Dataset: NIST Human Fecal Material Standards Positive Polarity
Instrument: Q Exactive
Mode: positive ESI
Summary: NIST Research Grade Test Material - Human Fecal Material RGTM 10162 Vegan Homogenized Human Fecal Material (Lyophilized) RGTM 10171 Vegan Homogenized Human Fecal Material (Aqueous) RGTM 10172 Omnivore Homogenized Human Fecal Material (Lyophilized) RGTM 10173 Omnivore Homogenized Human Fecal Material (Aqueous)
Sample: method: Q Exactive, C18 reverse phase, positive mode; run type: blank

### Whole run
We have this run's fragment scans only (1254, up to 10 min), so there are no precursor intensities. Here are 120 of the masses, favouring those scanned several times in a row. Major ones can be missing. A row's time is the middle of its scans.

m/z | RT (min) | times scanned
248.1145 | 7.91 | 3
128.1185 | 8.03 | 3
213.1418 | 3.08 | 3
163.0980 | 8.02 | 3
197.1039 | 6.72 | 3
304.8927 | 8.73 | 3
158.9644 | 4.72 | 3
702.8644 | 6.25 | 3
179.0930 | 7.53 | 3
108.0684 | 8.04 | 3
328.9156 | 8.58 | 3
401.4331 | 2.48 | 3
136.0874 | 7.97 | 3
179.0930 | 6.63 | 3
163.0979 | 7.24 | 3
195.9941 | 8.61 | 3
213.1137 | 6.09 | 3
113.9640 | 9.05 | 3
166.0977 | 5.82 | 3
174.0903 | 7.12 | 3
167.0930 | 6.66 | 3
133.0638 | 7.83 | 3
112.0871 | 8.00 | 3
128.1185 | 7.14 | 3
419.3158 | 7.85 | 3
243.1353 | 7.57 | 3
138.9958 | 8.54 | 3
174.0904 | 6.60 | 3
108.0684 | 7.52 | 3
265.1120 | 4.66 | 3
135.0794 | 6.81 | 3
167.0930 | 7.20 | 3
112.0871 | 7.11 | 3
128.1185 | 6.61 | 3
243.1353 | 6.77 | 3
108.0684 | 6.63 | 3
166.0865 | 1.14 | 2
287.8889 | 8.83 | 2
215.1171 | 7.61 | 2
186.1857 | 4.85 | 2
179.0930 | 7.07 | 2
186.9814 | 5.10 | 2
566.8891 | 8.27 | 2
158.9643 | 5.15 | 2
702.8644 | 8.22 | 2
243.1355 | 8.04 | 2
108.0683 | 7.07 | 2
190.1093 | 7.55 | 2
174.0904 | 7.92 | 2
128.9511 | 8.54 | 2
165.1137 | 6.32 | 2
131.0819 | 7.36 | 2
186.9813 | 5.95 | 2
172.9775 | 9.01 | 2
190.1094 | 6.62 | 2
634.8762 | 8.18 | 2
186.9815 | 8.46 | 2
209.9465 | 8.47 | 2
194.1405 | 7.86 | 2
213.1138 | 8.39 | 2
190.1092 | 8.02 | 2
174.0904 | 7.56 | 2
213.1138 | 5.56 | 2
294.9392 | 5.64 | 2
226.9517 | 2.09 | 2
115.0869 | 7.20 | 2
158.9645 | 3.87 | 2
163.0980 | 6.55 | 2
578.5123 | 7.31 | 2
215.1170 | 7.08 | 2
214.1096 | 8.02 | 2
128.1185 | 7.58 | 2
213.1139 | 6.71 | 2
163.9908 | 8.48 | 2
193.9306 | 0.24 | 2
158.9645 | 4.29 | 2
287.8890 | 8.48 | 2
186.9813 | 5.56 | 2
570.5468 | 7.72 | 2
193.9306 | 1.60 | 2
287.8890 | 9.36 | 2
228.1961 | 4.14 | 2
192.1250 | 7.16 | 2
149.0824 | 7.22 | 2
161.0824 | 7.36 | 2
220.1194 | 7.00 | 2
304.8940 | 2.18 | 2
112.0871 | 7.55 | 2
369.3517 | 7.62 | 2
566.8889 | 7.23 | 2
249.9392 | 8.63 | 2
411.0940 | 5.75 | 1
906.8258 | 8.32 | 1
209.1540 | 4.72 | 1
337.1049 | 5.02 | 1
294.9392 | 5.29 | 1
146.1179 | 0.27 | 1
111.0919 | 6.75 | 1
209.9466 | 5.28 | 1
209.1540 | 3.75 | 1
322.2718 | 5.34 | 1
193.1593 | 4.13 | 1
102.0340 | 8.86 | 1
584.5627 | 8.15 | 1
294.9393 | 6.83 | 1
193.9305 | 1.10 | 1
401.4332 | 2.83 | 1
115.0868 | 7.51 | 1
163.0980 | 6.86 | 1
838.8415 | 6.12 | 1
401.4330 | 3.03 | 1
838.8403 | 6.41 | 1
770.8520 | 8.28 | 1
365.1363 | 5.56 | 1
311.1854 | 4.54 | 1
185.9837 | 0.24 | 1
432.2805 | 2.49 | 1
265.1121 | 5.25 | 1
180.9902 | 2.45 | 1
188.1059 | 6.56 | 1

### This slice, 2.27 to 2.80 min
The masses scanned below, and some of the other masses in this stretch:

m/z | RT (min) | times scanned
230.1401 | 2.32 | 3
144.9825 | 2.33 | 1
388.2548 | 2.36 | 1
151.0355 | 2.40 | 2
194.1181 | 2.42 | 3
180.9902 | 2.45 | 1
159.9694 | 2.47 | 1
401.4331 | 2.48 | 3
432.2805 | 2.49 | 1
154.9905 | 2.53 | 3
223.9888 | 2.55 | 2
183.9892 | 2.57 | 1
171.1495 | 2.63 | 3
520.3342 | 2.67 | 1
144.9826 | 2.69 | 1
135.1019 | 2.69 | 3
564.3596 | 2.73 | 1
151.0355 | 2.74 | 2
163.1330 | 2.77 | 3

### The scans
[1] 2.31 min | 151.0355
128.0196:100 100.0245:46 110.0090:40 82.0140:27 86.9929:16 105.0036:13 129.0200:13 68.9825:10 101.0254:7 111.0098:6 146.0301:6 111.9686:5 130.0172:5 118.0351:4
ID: Probably not a sample metabolite as such: magnesium adduct ion, MgC5H7N2O2+. (p = 0.79)

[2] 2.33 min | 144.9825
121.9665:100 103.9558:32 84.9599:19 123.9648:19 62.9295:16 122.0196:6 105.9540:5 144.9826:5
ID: Reads as inorganic or metal-containing ion. (p = 0.80)

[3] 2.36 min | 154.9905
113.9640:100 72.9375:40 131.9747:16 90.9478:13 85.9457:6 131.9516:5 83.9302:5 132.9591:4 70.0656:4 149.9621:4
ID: Reads as inorganic or metal-containing ion. (p = 0.80)

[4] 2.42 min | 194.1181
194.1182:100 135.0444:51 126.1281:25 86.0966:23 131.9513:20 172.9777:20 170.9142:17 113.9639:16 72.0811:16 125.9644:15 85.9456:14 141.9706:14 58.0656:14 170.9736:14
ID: Composition C11H16NO2+; not identified further. This scan alone may not settle the call.

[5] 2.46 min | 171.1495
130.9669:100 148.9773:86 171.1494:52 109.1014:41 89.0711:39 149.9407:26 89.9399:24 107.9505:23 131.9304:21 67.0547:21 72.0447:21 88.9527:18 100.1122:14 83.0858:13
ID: Ion formula probably C9H19N2O+. Some main peaks are unassigned, so the spectrum may be mixed.

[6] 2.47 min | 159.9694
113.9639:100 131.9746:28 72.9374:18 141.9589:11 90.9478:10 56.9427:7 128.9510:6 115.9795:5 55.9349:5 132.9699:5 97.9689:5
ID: Reads as inorganic or metal-containing ion. (p = 0.80)

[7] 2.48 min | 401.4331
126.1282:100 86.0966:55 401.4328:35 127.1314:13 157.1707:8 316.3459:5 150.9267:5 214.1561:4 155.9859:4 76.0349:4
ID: Ion formula probably C22H53N6+. (p = 0.66).
Ranked candidates for C22H52N6 [M+H]+:
  0.24 CNCCCCNCCCCNCCCCNCCCCNCCCCNC (in silico)
  0.76 other
Assigned peaks:
  86.0966: C5H12N+
  126.1282: C8H16N+
  157.1707: C9H21N2+
  316.3459: C17H42N5+ (C5H11N lost)
  401.4328: precursor

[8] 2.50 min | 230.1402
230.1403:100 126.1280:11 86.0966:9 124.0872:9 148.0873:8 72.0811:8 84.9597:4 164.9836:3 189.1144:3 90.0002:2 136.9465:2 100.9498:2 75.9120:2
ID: Composition C12H16N5+; not identified further. (p = 0.97).
Assigned peaks:
  72.0811: C4H10N+
  86.0966: C5H12N+
  124.0872: C6H10N3+
  148.0873: C8H10N3+ (C4H6N2 lost)
  189.1144: C10H13N4+ (C2H3N lost)
  230.1403: precursor

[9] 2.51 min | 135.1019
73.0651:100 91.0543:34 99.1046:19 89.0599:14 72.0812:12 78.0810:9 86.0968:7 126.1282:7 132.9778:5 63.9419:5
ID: [M+H]+ of C6H14O3, probably 2-(2-Ethoxyethoxy)ethanol, CCOCCOCCO. (p = 0.81). Class: Organooxygen compounds.
Ranked candidates for C6H14O3 [M+H]+:
  0.81 2-(2-Ethoxyethoxy)ethanol, CCOCCOCCO
  0.19 other
Assigned peaks:
  73.0651: C4H9O+ (C2H6O2 lost)
  89.0599: C4H9O2+ (C2H6O lost)

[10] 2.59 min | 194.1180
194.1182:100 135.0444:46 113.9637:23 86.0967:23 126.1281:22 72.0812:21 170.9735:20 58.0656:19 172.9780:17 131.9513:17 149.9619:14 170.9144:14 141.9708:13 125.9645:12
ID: C11H16NO2+; most likely C11H15NO2 as [M+H]+. No structure assigned.

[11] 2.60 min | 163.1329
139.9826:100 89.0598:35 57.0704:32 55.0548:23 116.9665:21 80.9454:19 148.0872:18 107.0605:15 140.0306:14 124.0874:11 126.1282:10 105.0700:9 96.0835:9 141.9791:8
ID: C8H19O3+; most likely C8H18O3 as [M+H]+. No structure assigned. Some main peaks are unassigned, so the spectrum may be mixed.

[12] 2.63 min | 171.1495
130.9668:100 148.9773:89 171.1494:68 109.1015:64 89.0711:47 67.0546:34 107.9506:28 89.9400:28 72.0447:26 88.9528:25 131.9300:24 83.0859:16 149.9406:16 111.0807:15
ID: Ion formula probably C9H19N2O+. Some main peaks are unassigned, so the spectrum may be mixed.

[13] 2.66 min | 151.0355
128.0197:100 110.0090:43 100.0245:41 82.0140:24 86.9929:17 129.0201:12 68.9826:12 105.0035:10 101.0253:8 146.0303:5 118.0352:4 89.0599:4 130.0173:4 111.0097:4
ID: Probably not a sample metabolite as such: magnesium adduct ion, MgC5H7N2O2+. (p = 0.79)

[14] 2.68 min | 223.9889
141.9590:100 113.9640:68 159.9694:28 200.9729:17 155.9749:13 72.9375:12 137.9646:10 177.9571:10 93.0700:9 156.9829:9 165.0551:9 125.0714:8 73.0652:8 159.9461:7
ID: Reads as inorganic or metal-containing ion. (p = 0.80)

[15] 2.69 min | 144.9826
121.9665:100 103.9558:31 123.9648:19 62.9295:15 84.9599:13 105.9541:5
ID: Reads as inorganic or metal-containing ion. (p = 0.80)

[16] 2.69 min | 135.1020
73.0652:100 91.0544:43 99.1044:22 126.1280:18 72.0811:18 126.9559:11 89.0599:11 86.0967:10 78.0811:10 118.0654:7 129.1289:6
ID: Losses from the precursor: C2H6O to 89.0599. Low-mass fragments fit 89.0599 C4H9O2+, 86.0967 C5H12N+, 72.0811 C4H10N+. No formula scored well. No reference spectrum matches.

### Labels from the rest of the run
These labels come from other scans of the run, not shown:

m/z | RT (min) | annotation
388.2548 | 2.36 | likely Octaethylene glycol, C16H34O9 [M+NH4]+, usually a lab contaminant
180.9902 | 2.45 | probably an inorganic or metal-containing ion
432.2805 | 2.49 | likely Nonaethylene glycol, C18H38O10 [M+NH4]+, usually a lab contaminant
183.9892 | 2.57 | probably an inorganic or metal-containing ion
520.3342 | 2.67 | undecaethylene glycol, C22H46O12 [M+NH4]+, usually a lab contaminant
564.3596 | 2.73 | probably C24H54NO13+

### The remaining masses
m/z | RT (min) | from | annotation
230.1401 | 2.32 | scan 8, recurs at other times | C12H16N5+ (perhaps background, or a peak's tail)
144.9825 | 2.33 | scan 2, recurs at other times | probably an inorganic or metal-containing ion (perhaps background, or a peak's tail)
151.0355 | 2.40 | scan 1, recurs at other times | probably a magnesium adduct ion (perhaps background, or a peak's tail)
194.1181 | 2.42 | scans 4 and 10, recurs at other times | probably C11H15NO2 [M+H]+ (perhaps background, or a peak's tail)
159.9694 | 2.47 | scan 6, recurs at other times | probably an inorganic or metal-containing ion (perhaps background, or a peak's tail)
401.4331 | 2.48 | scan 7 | tentatively C22H53N6+
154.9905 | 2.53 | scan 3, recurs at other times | probably an inorganic or metal-containing ion (perhaps background, or a peak's tail)
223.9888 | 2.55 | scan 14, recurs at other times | probably an inorganic or metal-containing ion (perhaps background, or a peak's tail)
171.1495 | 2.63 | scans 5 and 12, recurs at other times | tentatively C9H19N2O+ (the spectrum may be mixed) (perhaps background, or a peak's tail)
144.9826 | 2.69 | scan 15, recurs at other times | probably an inorganic or metal-containing ion (perhaps background, or a peak's tail)
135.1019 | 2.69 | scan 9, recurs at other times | likely 2-(2-Ethoxyethoxy)ethanol, C6H14O3 [M+H]+, usually a lab contaminant (perhaps background, or a peak's tail)
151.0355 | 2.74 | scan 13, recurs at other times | probably a magnesium adduct ion (perhaps background, or a peak's tail)
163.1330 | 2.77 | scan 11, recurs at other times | probably C8H18O3 [M+H]+ (the spectrum may be mixed) (perhaps background, or a peak's tail)